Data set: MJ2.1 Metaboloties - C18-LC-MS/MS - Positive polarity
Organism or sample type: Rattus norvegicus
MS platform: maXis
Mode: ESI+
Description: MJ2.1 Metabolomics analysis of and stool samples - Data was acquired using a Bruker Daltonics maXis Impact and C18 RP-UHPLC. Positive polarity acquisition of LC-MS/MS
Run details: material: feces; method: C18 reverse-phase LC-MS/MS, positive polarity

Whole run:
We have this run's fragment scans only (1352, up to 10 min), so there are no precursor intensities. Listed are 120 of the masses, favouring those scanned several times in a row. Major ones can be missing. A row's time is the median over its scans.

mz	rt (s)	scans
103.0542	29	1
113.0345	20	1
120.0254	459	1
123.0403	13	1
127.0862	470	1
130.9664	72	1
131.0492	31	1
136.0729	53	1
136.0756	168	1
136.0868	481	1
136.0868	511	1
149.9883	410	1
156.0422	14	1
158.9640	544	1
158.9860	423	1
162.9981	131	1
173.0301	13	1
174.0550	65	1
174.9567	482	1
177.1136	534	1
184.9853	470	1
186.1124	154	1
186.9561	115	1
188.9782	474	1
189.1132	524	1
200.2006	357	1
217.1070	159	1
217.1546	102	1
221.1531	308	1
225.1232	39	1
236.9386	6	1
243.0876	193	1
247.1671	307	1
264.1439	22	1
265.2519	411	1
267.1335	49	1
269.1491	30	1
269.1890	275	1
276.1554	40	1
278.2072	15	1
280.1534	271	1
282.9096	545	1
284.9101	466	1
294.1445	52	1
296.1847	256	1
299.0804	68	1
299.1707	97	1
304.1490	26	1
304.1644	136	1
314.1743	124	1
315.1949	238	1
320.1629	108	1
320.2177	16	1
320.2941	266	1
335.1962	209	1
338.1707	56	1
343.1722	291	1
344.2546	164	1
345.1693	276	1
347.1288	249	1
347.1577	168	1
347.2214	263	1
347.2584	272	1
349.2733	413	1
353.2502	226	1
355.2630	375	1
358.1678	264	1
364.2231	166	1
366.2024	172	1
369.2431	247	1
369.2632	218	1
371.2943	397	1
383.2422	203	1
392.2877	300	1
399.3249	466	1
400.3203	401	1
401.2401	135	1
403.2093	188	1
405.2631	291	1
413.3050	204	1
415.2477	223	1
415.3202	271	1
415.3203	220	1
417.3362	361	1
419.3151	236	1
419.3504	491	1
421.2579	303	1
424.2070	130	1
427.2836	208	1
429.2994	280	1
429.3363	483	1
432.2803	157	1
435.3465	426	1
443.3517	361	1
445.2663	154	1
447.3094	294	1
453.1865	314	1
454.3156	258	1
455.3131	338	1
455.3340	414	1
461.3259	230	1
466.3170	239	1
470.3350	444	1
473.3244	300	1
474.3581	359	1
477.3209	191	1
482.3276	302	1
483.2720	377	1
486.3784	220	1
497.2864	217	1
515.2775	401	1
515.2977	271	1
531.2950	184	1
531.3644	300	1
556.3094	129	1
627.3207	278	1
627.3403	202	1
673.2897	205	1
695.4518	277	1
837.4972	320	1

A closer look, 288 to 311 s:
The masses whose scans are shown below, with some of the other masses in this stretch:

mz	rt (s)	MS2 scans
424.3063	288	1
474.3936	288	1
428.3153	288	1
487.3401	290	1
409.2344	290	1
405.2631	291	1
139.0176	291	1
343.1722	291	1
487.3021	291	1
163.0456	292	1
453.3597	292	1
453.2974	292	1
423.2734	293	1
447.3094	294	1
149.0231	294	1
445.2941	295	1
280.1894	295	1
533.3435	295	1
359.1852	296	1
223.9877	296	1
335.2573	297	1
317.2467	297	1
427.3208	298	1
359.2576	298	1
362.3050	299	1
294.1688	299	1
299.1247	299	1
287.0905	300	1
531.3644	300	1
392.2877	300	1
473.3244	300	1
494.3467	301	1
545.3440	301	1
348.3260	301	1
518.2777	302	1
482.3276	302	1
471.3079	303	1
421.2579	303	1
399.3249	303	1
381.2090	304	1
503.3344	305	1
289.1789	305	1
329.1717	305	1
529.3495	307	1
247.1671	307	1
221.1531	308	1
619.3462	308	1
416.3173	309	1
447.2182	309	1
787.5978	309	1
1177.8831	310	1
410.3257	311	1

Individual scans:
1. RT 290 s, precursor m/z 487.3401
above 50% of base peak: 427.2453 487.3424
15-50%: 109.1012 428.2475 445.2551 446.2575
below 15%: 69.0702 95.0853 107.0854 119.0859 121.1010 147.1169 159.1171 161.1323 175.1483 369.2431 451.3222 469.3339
The ion is C30H47O5+. This scan alone may not settle the call.
Assigned peaks: 69.0702 = C5H9+; 95.0853 = C7H11+; 107.0854 = C8H11+; 109.1012 = C8H13+; 119.0859 = C9H11+; 121.1010 = C9H13+; 147.1169 = C11H15+; 159.1171 = C12H15+; 161.1323 = C12H17+; 175.1483 = C13H19+; 369.2431 = C24H33O3+; 451.3222 = C30H43O3+ (loss of 2 H2O); 469.3339 = C30H45O4+ (loss of H2O); 487.3424 = C30H47O5+ (precursor)

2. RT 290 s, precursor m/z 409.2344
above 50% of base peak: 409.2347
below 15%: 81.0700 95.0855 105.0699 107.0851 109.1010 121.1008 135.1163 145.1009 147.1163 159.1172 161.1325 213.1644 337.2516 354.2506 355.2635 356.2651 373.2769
Ion formula probably C24H34NaO4+.
Assigned peaks: 81.0700 = C6H9+; 95.0855 = C7H11+; 105.0699 = C8H9+; 107.0851 = C8H11+; 109.1010 = C8H13+; 121.1008 = C9H13+; 135.1163 = C10H15+; 145.1009 = C11H13+; 147.1163 = C11H15+; 159.1172 = C12H15+; 161.1325 = C12H17+; 213.1644 = C16H21+; 409.2347 = C24H34NaO4+ (precursor)

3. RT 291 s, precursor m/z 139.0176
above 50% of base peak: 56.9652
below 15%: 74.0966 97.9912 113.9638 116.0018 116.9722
Reads as inorganic or metal-containing ion.

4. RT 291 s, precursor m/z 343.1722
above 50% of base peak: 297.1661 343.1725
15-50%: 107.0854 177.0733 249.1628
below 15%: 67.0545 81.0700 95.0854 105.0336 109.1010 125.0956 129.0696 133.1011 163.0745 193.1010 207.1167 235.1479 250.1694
Ion formula probably C21H27O2S+.
Assigned peaks: 67.0545 = C5H7+; 81.0700 = C6H9+; 95.0854 = C7H11+; 105.0336 = C7H5O+; 107.0854 = C8H11+; 109.1010 = C8H13+; 125.0956 = C8H13O+; 129.0696 = C10H9+; 133.1011 = C10H13+; 163.0745 = C10H11O2+; 177.0733 = C11H13S+; 193.1010 = C15H13+; 207.1167 = C16H15+; 235.1479 = C18H19+; 249.1628 = C19H21+ (loss of C2H6O2S); 297.1661 = C20H25S+ (loss of CH2O2); 343.1725 = C21H27O2S+ (precursor)

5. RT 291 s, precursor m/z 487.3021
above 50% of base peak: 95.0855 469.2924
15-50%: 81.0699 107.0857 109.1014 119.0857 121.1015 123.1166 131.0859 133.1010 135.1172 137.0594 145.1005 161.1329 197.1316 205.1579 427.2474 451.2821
Losses from the precursor: H2O to 469.2924, 2 H2O to 451.2821. Ranked ion formulas (unconfirmed): C24H43N2O8+, score 0.54; C27H44NaO6+, score 0.26. The first would be C24H42N2O8 as [M+H]+. If C24H43N2O8+: assigned product ions: 469.2924 C24H41N2O7+, 451.2821 C24H39N2O6+, 205.1579 C14H21O+, 197.1316 C15H17+, 161.1329 C12H17+, 145.1005 C11H13+, 137.0594 C8H9O2+, 135.1172 C10H15+, 133.1010 C10H13+, 131.0859 C10H11+, 123.1166 C9H15+, 121.1015 C9H13+, 119.0857 C9H11+, 109.1014 C8H13+, 107.0857 C8H11+, 95.0855 C7H11+, 81.0699 C6H9+. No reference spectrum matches.

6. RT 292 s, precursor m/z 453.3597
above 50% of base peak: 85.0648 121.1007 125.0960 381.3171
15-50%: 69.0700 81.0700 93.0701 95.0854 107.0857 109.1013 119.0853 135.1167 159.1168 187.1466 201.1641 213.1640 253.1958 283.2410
Tentatively 5beta-Bufol, CC(CCCC(C)(O)CO)C1CCC2C3C(O)CC4CC(O)CCC4(C)C3CC(O)C12C or a related isomer (C27H48O5, [M+H]+).
Assigned peaks: 69.0700 = C5H9+; 81.0700 = C6H9+; 85.0648 = C5H9O+; 93.0701 = C7H9+; 95.0854 = C7H11+; 107.0857 = C8H11+; 109.1013 = C8H13+; 119.0853 = C9H11+; 121.1007 = C9H13+; 125.0960 = C8H13O+; 135.1167 = C10H15+; 159.1168 = C12H15+; 201.1641 = C15H21+; 213.1640 = C16H21+; 381.3171 = C27H41O+

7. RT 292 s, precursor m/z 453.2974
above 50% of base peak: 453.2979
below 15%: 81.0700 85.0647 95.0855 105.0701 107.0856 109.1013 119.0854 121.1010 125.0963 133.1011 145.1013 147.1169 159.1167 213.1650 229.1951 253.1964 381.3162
Ion formula probably C27H42NaO4+. Another ion of the same compound would help confirm this.
Assigned peaks: 81.0700 = C6H9+; 85.0647 = C5H9O+; 95.0855 = C7H11+; 105.0701 = C8H9+; 107.0856 = C8H11+; 109.1013 = C8H13+; 119.0854 = C9H11+; 121.1010 = C9H13+; 125.0963 = C8H13O+; 133.1011 = C10H13+; 145.1013 = C11H13+; 147.1169 = C11H15+; 159.1167 = C12H15+; 213.1650 = C16H21+; 229.1951 = C17H25+; 253.1964 = C19H25+; 453.2979 = C27H42NaO4+ (precursor)

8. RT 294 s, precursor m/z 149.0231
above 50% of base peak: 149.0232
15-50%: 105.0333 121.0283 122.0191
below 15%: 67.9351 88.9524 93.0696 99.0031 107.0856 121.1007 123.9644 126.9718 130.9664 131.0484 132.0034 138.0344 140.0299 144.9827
The ion is C8H5O3+. This scan alone may not settle the call.

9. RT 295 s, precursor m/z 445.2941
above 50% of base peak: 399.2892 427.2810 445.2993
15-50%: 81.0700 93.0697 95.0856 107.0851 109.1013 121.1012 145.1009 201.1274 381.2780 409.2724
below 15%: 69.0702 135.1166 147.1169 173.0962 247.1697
Losses from the precursor: 2 H2O to 409.2724, CH2O2 to 399.2892, CH2O2 + H2O to 381.2780. Small ions: 147.1169 C11H15+, 145.1009 C11H13+, 135.1166 C10H15+, 121.1012 C9H13+, 109.1013 C8H13+, 107.0851 C8H11+, 95.0856 C7H11+, 93.0697 C7H9+, 81.0700 C6H9+, 69.0702 C5H9+. Ranked ion formulas (unconfirmed): C25H42NaO5+, score 0.10. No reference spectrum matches.

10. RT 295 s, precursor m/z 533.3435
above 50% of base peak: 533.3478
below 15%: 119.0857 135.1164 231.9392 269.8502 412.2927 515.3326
Ion formula probably C29H50NaO7+. This scan alone may not settle the call.
Assigned peaks: 119.0857 = C9H11+; 135.1164 = C10H15+; 412.2927 = C25H41NaO3+•; 515.3326 = C29H48NaO6+ (loss of H2O); 533.3478 = C29H50NaO7+ (precursor)

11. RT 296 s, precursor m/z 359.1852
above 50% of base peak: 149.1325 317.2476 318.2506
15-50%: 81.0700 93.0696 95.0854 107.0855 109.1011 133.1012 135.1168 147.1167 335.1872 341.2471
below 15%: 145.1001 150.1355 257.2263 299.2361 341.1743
Ion formula probably C21H27O5+. This scan alone may not settle the call.
Assigned peaks: 81.0700 = C6H9+; 93.0696 = C7H9+; 95.0854 = C7H11+; 107.0855 = C8H11+; 109.1011 = C8H13+; 133.1012 = C10H13+; 135.1168 = C10H15+; 147.1167 = C11H15+; 149.1325 = C11H17+; 341.1743 = C21H25O4+ (loss of H2O)

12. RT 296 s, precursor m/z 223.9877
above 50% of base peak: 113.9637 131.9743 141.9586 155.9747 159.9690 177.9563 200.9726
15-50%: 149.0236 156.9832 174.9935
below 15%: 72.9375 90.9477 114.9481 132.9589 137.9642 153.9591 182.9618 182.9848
Reads as inorganic or metal-containing ion.

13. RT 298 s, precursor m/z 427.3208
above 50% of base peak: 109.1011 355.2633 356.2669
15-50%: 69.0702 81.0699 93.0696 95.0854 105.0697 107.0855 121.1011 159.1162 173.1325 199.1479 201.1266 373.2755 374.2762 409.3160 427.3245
Ion formula probably C28H43O3+.
Assigned peaks: 69.0702 = C5H9+; 81.0699 = C6H9+; 93.0696 = C7H9+; 95.0854 = C7H11+; 105.0697 = C8H9+; 107.0855 = C8H11+; 109.1011 = C8H13+; 121.1011 = C9H13+; 159.1162 = C12H15+; 173.1325 = C13H17+; 199.1479 = C15H19+; 201.1266 = C14H17O+; 355.2633 = C24H35O2+ (loss of C4H8O); 373.2755 = C24H37O3+ (loss of C4H6); 427.3245 = C28H43O3+ (precursor)

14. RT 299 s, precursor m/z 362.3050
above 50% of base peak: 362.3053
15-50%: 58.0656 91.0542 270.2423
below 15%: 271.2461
Likely C[N+](C)(CCCCCCCCCCCCCC(=O)O)Cc1ccccc1 or a close isomer (C23H40NO2, [M]+).
Assigned peaks: 58.0656 = C3H8N+; 91.0542 = C7H7+; 270.2423 = C16H32NO2+ (loss of C7H8); 362.3053 = C23H40NO2+ (precursor)

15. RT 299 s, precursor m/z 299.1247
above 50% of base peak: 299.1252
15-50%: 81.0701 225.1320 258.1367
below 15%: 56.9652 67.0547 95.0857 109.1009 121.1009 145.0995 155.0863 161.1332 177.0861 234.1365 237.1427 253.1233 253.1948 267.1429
The ion is C16H20NaO4+. Another ion of the same compound would help confirm this.

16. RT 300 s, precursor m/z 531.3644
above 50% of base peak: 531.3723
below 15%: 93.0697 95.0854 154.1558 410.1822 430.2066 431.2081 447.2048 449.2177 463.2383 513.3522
Losses from the precursor: H2O to 513.3522. Small ions: 95.0854 C7H11+, 93.0697 C7H9+. No formula scored well. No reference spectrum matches.

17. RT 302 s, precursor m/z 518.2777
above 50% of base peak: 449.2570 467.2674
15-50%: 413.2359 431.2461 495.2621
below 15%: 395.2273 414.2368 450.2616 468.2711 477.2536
Ranked ion formulas (unconfirmed): C25H44NO8S+, score 0.43. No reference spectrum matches.

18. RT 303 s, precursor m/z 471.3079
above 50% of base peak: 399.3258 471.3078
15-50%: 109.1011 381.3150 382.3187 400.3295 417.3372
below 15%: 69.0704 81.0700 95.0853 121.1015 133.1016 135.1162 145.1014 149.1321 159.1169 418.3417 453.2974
Ion C27H44NaO5+, likely [M+Na]+ of C27H44O5; structure open.
Assigned peaks: 69.0704 = C5H9+; 81.0700 = C6H9+; 95.0853 = C7H11+; 109.1011 = C8H13+; 121.1015 = C9H13+; 133.1016 = C10H13+; 135.1162 = C10H15+; 145.1014 = C11H13+; 149.1321 = C11H17+; 159.1169 = C12H15+; 382.3187 = C25H43NaO+•; 453.2974 = C27H42NaO4+ (loss of H2O); 471.3078 = C27H44NaO5+ (precursor)
Structure candidates for C27H44O5 [M+Na]+, most likely first: C=CCOC(=O)CCC(C)C1CCC2C3C(O)CC4CC(O)CCC4(C)C3CC(O)C12C: 0.07; CC(=CCCC(C)C1CCC2C3C(O)CC4CC(O)CCC4(C)C3CC(O)C12C)C(=O)O: 0.06; something else: 0.87

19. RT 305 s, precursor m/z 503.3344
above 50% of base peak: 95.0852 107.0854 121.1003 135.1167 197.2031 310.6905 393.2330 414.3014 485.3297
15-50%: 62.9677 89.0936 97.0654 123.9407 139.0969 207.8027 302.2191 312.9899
Ion formula probably C28H48NaO6+. This scan alone may not settle the call.

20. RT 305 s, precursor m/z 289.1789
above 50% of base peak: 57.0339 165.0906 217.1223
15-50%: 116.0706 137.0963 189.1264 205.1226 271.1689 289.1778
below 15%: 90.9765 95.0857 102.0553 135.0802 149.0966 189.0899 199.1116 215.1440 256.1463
Ion formula probably C18H25O3+.
Assigned peaks: 57.0339 = C3H5O+; 95.0857 = C7H11+; 135.0802 = C9H11O+; 137.0963 = C9H13O+; 149.0966 = C10H13O+; 165.0906 = C10H13O2+; 189.1264 = C13H17O+; 199.1116 = C14H15O+ (loss of C4H10O2); 205.1226 = C13H17O2+ (loss of C5H8O); 215.1440 = C15H19O+ (loss of C3H6O2); 217.1223 = C14H17O2+ (loss of C4H8O); 256.1463 = C17H20O2+•; 271.1689 = C18H23O2+ (loss of H2O); 289.1778 = C18H25O3+ (precursor)

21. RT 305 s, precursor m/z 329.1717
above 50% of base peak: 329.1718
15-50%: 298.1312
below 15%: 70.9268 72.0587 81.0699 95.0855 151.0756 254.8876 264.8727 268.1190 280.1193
Ion formula probably C18H26NaO4+. This scan alone may not settle the call.

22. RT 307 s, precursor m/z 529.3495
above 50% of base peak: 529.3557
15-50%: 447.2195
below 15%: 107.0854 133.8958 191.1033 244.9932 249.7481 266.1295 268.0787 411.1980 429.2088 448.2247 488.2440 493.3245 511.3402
Losses from the precursor: H2O to 511.3402. Small ions: 107.0854 C8H11+. No formula scored well. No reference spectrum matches.

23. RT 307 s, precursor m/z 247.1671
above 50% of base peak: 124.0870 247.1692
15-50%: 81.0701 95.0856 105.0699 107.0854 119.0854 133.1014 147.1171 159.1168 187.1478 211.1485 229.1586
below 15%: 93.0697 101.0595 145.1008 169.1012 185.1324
The ion at 124.0870 would be the monomer if this is a proton-bound dimer. Small ions: 145.1008 C11H13+, 119.0854 C9H11+, 107.0854 C8H11+, 95.0856 C7H11+, 93.0697 C7H9+, 81.0701 C6H9+. No formula scored well. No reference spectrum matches.

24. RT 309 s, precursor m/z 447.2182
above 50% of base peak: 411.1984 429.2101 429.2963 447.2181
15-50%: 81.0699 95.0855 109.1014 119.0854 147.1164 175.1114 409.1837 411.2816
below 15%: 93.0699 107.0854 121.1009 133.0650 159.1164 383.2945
Losses from the precursor: 2 H2O to 411.1984. Small ions: 159.1164 C12H15+, 147.1164 C11H15+, 121.1009 C9H13+, 119.0854 C9H11+, 109.1014 C8H13+, 107.0854 C8H11+, 95.0855 C7H11+, 93.0699 C7H9+, 81.0699 C6H9+. No formula scored well. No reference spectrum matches.

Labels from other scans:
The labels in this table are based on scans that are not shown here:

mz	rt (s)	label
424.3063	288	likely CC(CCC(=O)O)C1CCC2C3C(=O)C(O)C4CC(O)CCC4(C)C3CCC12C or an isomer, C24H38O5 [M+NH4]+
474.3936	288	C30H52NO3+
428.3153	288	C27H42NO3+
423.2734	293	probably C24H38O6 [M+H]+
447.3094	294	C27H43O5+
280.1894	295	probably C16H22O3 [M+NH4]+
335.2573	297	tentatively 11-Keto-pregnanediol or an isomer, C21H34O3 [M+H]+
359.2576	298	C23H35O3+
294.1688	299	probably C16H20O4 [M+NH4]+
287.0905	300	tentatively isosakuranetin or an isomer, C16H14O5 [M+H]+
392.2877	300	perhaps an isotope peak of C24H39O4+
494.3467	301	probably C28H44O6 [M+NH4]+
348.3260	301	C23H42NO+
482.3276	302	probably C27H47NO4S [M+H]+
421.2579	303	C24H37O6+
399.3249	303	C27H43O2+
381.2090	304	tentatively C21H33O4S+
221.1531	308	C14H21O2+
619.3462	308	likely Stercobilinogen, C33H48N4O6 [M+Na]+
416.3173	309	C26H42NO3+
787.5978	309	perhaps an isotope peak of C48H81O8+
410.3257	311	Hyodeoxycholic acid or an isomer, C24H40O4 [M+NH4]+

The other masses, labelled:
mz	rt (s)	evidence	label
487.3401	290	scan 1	probably C30H47O5+
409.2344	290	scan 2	tentatively C24H34NaO4+
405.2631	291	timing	probably [M+H-H2O]+ of the molecule that gives 423.2734 (C24H38O6)
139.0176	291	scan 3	probably an inorganic or metal-containing ion
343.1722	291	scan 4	tentatively C21H27O2S+
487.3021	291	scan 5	no label
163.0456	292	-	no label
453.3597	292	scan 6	tentatively 5beta-Bufol or an isomer, C27H48O5 [M+H]+
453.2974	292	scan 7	tentatively C27H42NaO4+
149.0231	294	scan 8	probably C8H5O3+
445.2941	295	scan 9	no label
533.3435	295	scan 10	tentatively C29H50NaO7+
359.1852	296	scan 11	tentatively C21H27O5+
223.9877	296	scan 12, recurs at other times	probably an inorganic or metal-containing ion (perhaps background, or a peak's tail)
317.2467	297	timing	probably [M+H-H2O]+ of the molecule that gives 335.2573 (tentatively 11-Keto-pregnanediol or an isomer)
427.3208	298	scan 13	tentatively C28H43O3+
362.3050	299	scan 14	likely C[N+](C)(CCCCCCCCCCCCCC(=O)O)Cc1ccccc1 or an isomer, C23H40NO2 [M]+
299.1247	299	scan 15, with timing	probably [M+Na]+ of the molecule that gives 294.1688 (C16H20O4)
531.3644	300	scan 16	no label
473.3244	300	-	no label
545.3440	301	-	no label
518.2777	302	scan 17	no label
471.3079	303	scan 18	probably C27H44O5 [M+Na]+
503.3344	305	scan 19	tentatively C28H48NaO6+
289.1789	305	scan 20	tentatively C18H25O3+
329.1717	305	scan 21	tentatively C18H26NaO4+
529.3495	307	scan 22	no label
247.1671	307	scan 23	no label
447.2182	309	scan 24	no label
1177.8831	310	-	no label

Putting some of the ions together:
- At 293 s, 2 masses probably come from one molecule, C24H38O6: 423.2734 [M+H]+ and 405.2631 [M+H-H2O]+.
- At 297 s, 2 masses probably come from one molecule, tentatively 11-Keto-pregnanediol or an isomer (C21H34O3): 335.2573 [M+H]+ and 317.2467 [M+H-H2O]+.
- At 299 s, 2 masses probably come from one molecule, C16H20O4: 294.1688 [M+NH4]+ and 299.1247 [M+Na]+.